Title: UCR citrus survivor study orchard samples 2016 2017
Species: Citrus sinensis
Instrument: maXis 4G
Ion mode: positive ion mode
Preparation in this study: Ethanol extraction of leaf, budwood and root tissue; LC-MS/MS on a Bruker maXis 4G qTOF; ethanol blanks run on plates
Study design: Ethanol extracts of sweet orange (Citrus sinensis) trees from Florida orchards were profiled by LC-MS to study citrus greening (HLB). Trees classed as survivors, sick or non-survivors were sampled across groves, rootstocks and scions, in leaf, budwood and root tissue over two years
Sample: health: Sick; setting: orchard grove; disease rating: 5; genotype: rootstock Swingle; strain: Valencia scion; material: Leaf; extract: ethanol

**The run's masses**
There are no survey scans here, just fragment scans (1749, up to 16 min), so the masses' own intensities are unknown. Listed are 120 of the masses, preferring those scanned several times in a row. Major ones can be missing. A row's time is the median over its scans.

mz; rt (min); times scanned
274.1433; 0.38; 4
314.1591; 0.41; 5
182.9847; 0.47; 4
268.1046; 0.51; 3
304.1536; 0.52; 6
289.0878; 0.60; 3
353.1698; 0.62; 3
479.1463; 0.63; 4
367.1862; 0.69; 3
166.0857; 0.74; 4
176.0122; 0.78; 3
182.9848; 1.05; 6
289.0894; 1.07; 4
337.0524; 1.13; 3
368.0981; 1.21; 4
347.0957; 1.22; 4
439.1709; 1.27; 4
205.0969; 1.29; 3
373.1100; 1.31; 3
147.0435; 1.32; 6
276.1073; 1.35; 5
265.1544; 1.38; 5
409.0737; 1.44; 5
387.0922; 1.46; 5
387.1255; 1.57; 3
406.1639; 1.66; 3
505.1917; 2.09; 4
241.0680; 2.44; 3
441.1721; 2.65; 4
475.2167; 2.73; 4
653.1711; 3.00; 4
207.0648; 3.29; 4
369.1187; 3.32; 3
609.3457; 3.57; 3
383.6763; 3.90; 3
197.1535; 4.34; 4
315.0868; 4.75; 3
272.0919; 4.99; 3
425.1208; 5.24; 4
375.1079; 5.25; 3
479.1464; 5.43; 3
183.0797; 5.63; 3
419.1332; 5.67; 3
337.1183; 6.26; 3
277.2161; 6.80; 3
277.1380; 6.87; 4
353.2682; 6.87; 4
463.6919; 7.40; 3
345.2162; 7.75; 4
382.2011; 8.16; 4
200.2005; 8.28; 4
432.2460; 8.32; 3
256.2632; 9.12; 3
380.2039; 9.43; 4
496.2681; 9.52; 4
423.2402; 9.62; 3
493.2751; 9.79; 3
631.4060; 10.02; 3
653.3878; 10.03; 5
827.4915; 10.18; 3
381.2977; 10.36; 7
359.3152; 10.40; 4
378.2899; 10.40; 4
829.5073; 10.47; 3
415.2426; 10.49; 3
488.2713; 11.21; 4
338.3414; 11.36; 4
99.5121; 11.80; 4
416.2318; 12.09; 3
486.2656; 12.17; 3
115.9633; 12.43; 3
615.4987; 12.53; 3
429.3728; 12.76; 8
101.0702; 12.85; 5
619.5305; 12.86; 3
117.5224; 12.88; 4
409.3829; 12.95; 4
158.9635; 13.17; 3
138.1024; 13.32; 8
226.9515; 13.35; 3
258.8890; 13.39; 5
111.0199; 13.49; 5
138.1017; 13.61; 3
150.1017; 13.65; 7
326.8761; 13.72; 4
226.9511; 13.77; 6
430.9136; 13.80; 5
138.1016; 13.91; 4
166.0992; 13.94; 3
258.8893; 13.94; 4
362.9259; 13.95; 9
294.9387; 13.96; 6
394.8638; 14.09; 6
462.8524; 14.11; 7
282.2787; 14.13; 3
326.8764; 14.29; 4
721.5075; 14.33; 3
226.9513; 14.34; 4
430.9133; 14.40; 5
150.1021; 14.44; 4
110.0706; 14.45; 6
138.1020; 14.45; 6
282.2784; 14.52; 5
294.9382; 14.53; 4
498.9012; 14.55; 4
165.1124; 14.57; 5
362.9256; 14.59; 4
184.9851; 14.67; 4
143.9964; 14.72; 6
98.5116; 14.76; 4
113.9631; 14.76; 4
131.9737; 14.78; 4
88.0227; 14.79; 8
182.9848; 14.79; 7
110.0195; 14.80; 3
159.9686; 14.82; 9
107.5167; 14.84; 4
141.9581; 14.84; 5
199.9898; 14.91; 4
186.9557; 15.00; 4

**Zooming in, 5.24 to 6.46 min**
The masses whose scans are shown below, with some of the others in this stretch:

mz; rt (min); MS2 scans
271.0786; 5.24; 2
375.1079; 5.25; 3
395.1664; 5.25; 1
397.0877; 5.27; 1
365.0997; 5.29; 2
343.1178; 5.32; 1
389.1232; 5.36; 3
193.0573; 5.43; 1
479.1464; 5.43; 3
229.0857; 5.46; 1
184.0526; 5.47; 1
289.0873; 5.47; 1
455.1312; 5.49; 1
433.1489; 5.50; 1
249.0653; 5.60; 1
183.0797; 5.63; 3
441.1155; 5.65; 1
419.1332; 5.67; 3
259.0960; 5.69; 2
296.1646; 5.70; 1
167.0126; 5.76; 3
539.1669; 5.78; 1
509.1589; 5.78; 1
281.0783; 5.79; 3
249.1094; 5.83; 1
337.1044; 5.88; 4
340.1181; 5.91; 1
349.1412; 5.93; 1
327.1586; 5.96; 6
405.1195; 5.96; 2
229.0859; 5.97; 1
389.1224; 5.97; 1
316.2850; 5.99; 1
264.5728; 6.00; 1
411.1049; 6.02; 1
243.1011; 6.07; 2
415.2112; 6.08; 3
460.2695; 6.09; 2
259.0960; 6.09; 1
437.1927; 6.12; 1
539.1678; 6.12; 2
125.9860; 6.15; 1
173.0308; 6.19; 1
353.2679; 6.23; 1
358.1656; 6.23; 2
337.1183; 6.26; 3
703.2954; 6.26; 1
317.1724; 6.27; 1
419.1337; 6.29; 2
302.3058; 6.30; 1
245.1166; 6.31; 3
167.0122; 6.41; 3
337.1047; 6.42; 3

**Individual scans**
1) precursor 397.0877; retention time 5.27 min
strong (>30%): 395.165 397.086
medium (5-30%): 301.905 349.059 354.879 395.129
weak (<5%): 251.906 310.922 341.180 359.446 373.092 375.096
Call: Ion formula C19H18NaO8+; adduct and structure open. Another ion of the same compound would help confirm this. Some main peaks are unassigned, so the spectrum may be mixed.

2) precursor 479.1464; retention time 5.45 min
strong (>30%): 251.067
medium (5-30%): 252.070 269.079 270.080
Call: Ion formula C28H24NaO6+; adduct and structure open.
Assigned peaks: 251.067: C14H12NaO3+

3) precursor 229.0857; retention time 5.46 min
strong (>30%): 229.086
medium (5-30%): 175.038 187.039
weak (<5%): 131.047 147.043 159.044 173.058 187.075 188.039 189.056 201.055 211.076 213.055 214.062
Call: Ion formula C14H13O3+; adduct and structure open.
Assigned peaks: 147.043: C9H7O2+; 159.044: C10H7O2+; 173.058: C11H9O2+; 175.038: C10H7O3+; 187.039: C11H7O3+; 187.075: C12H11O2+; 201.055: C12H9O3+; 211.076: C14H11O2+; 213.055: C13H9O3+; 229.086: C14H13O3+ (precursor)

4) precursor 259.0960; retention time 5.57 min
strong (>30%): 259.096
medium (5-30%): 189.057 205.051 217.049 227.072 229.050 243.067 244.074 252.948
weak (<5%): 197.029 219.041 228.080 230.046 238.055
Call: Ion formula C15H15O4+; adduct and structure open.
Assigned peaks: 205.051: C11H9O4+; 217.049: C12H9O4+; 227.072: C14H11O3+; 229.050: C13H9O4+; 243.067: C14H11O4+; 259.096: C15H15O4+ (precursor)
Chance of each structure for C15H14O4 [M+H]+: 5-Methoxyseselin, COc1cc2c(c3oc(=O)ccc13)C=CC(C)(C)O2 10%; Xanthoxyletin, COc1c2c(cc3oc(=O)ccc13)OC(C)(C)C=C2 8%; Alloxanthoxyletin, COc1cc2oc(=O)ccc2c2c1C=CC(C)(C)O2 6%; other 76%

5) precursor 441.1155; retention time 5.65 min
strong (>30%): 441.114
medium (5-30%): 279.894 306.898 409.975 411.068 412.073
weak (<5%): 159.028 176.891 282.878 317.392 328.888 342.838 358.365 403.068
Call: Tentative composition C21H22NaO9+.

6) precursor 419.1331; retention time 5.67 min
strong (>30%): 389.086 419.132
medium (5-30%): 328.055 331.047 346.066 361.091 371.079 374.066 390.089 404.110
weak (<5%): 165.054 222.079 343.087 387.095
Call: Tentatively 7-Hydroxy-3,3',4',5,6,8-hexamethoxyflavone, COc1ccc(-c2oc3c(OC)c(O)c(OC)c(OC)c3c(=O)c2OC)cc1OC or a related isomer (C21H22O9, [M+H]+).
Assigned peaks: 165.054: C9H9O3+; 331.047: C16H11O8+; 361.091: C18H17O8+; 389.086: C19H17O9+; 419.132: C21H23O9+ (precursor)

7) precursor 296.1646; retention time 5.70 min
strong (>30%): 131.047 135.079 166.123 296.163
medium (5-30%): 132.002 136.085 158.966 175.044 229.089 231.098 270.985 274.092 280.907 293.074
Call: Ion C19H22NO2+, likely [M+H]+ of C19H21NO2; structure open. Some main peaks are unassigned, so the spectrum may be mixed.

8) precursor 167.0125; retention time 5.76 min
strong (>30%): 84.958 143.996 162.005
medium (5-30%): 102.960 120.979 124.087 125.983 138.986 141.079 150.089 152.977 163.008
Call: Likely inorganic or metal-containing ion.

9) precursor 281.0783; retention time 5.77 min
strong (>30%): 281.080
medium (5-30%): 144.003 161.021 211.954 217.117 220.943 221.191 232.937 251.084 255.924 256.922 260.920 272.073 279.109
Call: Tentative composition C15H14NaO4+. A better scan would help confirm this.

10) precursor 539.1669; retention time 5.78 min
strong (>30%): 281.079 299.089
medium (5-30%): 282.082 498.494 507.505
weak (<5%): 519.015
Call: Ion formula C30H28NaO8+; adduct and structure open. A better scan would help confirm this.

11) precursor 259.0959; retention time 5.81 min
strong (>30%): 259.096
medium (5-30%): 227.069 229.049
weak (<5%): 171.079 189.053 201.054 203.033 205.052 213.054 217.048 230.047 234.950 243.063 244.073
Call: Ion formula C15H15O4+; adduct and structure open. Class: Coumarins and derivatives.
Assigned peaks: 171.079: C12H11O+; 189.053: C11H9O3+; 201.054: C12H9O3+; 203.033: C11H7O4+; 213.054: C13H9O3+; 217.048: C12H9O4+; 227.069: C14H11O3+; 229.049: C13H9O4+; 243.063: C14H11O4+; 259.096: C15H15O4+ (precursor)

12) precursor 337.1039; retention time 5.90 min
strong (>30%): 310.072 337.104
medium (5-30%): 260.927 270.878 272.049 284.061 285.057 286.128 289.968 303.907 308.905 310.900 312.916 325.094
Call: Ion formula C18H18NaO5+; adduct and structure open. Another ion of the same compound would help confirm this.

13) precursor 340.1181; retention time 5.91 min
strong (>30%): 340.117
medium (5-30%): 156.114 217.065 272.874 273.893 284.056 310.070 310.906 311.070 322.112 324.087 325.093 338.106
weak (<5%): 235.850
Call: Ion C19H18NO5+, likely [M+H]+ of C19H17NO5; structure open.

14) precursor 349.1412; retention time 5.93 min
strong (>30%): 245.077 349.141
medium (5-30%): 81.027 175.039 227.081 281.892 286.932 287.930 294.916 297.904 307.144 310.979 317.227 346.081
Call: Tentative composition C20H22NaO4+. Another ion of the same compound would help confirm this.

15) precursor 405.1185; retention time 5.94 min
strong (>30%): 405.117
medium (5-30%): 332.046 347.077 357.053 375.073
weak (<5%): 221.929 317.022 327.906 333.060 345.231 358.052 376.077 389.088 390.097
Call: Ion C20H21O9+, likely [M+H]+ of C20H20O9; structure open. Class: Flavonoids.
Assigned peaks: 333.060: C16H13O8+; 347.077: C17H15O8+; 375.073: C18H15O9+; 389.088: C19H17O9+; 405.117: C20H21O9+ (precursor)
Chance of each structure for C20H20O9 [M+H]+: 5,3'-dihydroxy-3,6,7,8,4'-pentamethoxyflavone, COc1ccc(-c2oc3c(OC)c(OC)c(OC)c(O)c3c(=O)c2OC)cc1O 4%; 3,5-dihydroxy-6,7,8,3',4'-pentamethoxyflavone, COc1ccc(-c2oc3c(OC)c(OC)c(OC)c(O)c3c(=O)c2O)cc1OC 4%; 5,4'-Dihydroxy-3,6,7,8,3'-pentamethoxyflavone, COc1cc(-c2oc3c(OC)c(OC)c(OC)c(O)c3c(=O)c2OC)ccc1O 3%; other 89%

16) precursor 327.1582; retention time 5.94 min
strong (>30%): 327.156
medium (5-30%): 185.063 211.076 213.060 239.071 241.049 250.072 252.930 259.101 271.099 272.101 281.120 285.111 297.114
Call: Ion C20H23O4+, likely [M+H]+ of C20H22O4; structure open.

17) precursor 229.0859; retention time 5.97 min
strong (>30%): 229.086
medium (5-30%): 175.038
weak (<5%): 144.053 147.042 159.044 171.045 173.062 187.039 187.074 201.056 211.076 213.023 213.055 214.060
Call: Ion C14H13O3+, likely [M+H]+ of C14H12O3; structure open.
Assigned peaks: 159.044: C10H7O2+; 171.045: C11H7O2+; 175.038: C10H7O3+; 187.039: C11H7O3+; 187.074: C12H11O2+; 201.056: C12H9O3+; 211.076: C14H11O2+; 213.055: C13H9O3+; 229.086: C14H13O3+ (precursor)
Chance of each structure for C14H12O3 [M+H]+: Seselin, CC1(C)C=Cc2c(ccc3ccc(=O)oc23)O1 19%; Xanthyletin, CC1(C)C=Cc2cc3ccc(=O)oc3cc2O1 11%; other 70%

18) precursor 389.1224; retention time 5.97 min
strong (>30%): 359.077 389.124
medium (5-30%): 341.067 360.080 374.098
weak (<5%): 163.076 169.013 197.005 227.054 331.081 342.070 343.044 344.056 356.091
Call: C20H20O8, [M+H]+: 5-Demethylnobiletin or an isomer (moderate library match). O(C)c1c(OC)c(OC)c(O)c2c(=O)cc(-c3ccc(OC)c(OC)c3)oc12.
Assigned peaks: 163.076: C10H11O2+; 169.013: C7H5O5+; 227.054: C10H11O6+; 331.081: C17H15O7+; 341.067: C18H13O7+; 359.077: C18H15O8+; 389.124: C20H21O8+ (precursor)

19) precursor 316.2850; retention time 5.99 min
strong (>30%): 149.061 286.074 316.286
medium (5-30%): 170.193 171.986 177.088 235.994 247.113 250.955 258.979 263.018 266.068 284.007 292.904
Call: Tentative composition C18H38NO3+.

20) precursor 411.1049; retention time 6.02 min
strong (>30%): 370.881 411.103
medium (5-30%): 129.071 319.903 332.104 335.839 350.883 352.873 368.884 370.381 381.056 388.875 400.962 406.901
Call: Elutes with scan 18, and together they fit one molecule, C20H20O8, as [M+H]+ there and [M+Na]+ here. The ion is then C20H20NaO8+.

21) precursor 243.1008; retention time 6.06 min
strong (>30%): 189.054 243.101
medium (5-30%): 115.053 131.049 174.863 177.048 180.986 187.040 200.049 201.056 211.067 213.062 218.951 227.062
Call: Ion formula C15H15O3+; adduct and structure open.

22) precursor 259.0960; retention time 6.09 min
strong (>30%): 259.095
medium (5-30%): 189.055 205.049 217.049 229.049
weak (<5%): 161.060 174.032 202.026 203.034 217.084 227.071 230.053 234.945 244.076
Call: Ion formula C15H15O4+; adduct and structure open.
Assigned peaks: 161.060: C10H9O2+; 189.055: C11H9O3+; 203.034: C11H7O4+; 205.049: C11H9O4+; 217.049: C12H9O4+; 217.084: C13H13O3+; 227.071: C14H11O3+; 229.049: C13H9O4+; 259.095: C15H15O4+ (precursor)

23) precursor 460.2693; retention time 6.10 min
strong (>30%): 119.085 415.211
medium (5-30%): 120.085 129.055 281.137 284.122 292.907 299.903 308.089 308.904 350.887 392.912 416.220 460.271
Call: Neutral losses: C2H7N to 415.211. Low-mass fragments fit 119.085 C9H11+. Candidate ion formulas, none certain: C26H38NO6+, score 0.09. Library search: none.

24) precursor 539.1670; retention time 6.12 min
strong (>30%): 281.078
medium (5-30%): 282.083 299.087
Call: Ion formula C30H28NaO8+; adduct and structure open.
Assigned peaks: 299.087: C15H16NaO5+

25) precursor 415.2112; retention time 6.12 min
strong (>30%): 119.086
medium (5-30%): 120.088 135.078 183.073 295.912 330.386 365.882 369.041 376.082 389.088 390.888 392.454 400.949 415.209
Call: Tentatively Dimethyldibenzylidene sorbitol, Cc1ccc(C2OC3COC(c4ccc(C)c(C)c4)OC3C(C(O)CO)O2)cc1C or a related isomer (C24H30O6, [M+H]+). Some main peaks are unassigned, so the spectrum may be mixed.

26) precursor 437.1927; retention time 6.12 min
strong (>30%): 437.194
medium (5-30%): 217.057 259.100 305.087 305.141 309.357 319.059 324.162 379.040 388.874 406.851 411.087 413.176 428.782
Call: Appears at about the same time as scan 25, and the two masses fit one molecule, C24H30O6, as [M+H]+ there and [M+Na]+ here. So this ion is probably C24H30NaO6+.

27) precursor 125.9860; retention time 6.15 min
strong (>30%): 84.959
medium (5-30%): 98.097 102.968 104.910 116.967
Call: Reads as calcium adduct ion (CaC3H4NO2+). A better scan would help confirm this.

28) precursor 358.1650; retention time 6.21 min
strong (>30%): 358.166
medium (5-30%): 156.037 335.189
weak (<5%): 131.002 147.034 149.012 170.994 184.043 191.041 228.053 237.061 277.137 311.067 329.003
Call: Tentative composition C20H24NO5+. A better scan would help confirm this.

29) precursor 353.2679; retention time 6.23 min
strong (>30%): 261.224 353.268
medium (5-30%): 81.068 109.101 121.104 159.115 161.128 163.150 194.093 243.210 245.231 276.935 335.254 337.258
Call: Ion formula C21H37O4+; adduct and structure open. Some main peaks are unassigned, so the spectrum may be mixed.

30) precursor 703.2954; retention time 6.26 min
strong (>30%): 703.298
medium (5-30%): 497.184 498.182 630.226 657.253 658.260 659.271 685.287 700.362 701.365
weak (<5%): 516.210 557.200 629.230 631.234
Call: Neutral losses: H2O to 685.287, C2H6O to 657.253. Formula: undetermined. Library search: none.

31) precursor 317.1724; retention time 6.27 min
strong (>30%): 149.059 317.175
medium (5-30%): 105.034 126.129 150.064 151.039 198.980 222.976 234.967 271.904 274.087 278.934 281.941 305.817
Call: Tentative composition C17H26NaO4+.

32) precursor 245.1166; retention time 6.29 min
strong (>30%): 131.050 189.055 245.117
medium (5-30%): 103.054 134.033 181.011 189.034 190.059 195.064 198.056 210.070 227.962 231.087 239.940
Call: [M+H]+ of C15H16O3; best candidate, uncertain: Osthole, COc1ccc2ccc(=O)oc2c1CC=C(C)C.
Assigned peaks: 103.054: C8H7+; 131.050: C9H7O+; 189.055: C11H9O3+
Chance of each structure for C15H16O3 [M+H]+: Osthole, COc1ccc2ccc(=O)oc2c1CC=C(C)C 57%; 7-methoxy-8-pent-2-enylchromen-2-one, CCC=CCc1c(OC)ccc2ccc(=O)oc12 9%; 7-methoxy-8-(3-methylbut-3-enyl)chromen-2-one, C=C(C)CCc1c(OC)ccc2ccc(=O)oc12 4%; other 30%

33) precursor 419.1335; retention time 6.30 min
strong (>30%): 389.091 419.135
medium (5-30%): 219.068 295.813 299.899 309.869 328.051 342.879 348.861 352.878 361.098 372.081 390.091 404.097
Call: Tentative composition C21H23O9+.

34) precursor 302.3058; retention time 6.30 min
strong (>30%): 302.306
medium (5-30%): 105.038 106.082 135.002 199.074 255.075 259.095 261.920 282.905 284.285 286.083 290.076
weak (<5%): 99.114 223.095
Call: Tentative composition C18H40NO2+.

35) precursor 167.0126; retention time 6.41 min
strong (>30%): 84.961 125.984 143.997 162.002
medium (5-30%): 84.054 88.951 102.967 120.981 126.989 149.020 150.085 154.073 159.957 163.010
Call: Likely inorganic or metal-containing ion.

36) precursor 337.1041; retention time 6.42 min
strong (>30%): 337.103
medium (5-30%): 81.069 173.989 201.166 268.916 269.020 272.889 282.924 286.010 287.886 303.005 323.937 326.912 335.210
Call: Tentative composition C18H18NaO5+. Another ion of the same compound would help confirm this.

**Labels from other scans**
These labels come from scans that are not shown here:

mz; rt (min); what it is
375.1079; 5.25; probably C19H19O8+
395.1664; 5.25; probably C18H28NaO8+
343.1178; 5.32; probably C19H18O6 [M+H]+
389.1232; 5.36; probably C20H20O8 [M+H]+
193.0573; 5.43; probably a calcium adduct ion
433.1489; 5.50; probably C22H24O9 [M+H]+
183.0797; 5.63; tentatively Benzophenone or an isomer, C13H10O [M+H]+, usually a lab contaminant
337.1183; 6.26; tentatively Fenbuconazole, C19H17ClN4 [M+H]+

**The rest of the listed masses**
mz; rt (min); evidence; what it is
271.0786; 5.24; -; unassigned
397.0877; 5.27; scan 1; probably C19H18NaO8+ (the spectrum may be mixed)
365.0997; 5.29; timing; probably [M+Na]+ of the molecule that gives 343.1178 (C19H18O6)
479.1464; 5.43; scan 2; C28H24NaO6+
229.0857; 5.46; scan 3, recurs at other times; C14H13O3+ (perhaps background, or a peak's tail)
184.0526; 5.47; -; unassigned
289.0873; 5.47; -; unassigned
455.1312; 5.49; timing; probably [M+Na]+ of the molecule that gives 433.1489 (C22H24O9)
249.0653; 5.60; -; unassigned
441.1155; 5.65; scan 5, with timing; probably [M+Na]+ of the molecule that gives 419.1332 (tentatively 7-Hydroxy-3,3',4',5,6,8-hexamethoxyflavone or an isomer)
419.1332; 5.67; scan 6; tentatively 7-Hydroxy-3,3',4',5,6,8-hexamethoxyflavone or an isomer, C21H22O9 [M+H]+
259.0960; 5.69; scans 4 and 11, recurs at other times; C15H15O4+ (perhaps background, or a peak's tail)
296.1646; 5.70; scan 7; probably C19H21NO2 [M+H]+ (the spectrum may be mixed)
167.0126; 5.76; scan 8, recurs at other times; probably an inorganic or metal-containing ion (perhaps background, or a peak's tail)
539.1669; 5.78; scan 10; probably C30H28NaO8+
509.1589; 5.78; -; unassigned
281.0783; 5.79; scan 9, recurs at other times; tentatively C15H14NaO4+ (perhaps background, or a peak's tail)
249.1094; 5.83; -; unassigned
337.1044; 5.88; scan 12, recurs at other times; probably C18H18NaO5+ (perhaps background, or a peak's tail)
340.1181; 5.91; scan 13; probably C19H17NO5 [M+H]+
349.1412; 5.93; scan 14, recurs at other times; tentatively C20H22NaO4+ (perhaps background, or a peak's tail)
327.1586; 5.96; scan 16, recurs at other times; probably C20H22O4 [M+H]+ (perhaps background, or a peak's tail)
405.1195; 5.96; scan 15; probably C20H20O9 [M+H]+
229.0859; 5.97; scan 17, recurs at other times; probably C14H12O3 [M+H]+ (perhaps background, or a peak's tail)
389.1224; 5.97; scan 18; tentatively 5-Demethylnobiletin or an isomer, C20H20O8 [M+H]+
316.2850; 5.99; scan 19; tentatively C18H38NO3+
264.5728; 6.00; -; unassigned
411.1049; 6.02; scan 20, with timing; probably [M+Na]+ of the molecule that gives 389.1224 (tentatively 5-Demethylnobiletin or an isomer)
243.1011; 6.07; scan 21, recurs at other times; probably C15H15O3+ (perhaps background, or a peak's tail)
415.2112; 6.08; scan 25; tentatively Dimethyldibenzylidene sorbitol or an isomer, C24H30O6 [M+H]+ (the spectrum may be mixed)
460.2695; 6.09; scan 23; unassigned
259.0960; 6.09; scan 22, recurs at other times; C15H15O4+ (perhaps background, or a peak's tail)
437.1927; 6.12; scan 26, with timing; probably [M+Na]+ of the molecule that gives 415.2112 (tentatively Dimethyldibenzylidene sorbitol or an isomer)
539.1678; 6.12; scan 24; C30H28NaO8+
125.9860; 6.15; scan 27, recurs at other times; probably a calcium adduct ion (perhaps background, or a peak's tail)
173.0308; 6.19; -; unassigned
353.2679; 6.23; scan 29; probably C21H37O4+ (the spectrum may be mixed)
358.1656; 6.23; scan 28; tentatively C20H24NO5+
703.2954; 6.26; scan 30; unassigned
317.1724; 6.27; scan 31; tentatively C17H26NaO4+
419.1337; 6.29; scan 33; tentatively C21H23O9+
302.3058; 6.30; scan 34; tentatively C18H40NO2+
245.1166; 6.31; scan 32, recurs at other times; tentatively Osthole, C15H16O3 [M+H]+ (perhaps background, or a peak's tail)
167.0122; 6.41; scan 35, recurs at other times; probably an inorganic or metal-containing ion (perhaps background, or a peak's tail)
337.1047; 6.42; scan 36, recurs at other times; tentatively C18H18NaO5+ (perhaps background, or a peak's tail)

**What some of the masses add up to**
- At 5.32 min, 2 masses probably come from one molecule, C19H18O6: 343.1178 [M+H]+ and 365.0997 [M+Na]+.
- At 5.50 min, 2 masses probably come from one molecule, C22H24O9: 433.1489 [M+H]+ and 455.1312 [M+Na]+.
- At 5.67 min, 2 masses probably come from one molecule, tentatively 7-Hydroxy-3,3',4',5,6,8-hexamethoxyflavone or an isomer (C21H22O9): 419.1332 [M+H]+ and 441.1155 [M+Na]+.
- At 5.97 min, 2 masses probably come from one molecule, tentatively 5-Demethylnobiletin or an isomer (C20H20O8): 389.1224 [M+H]+ and 411.1049 [M+Na]+.
- At 6.08 min, 2 masses probably come from one molecule, tentatively Dimethyldibenzylidene sorbitol or an isomer (C24H30O6): 415.2112 [M+H]+ and 437.1927 [M+Na]+.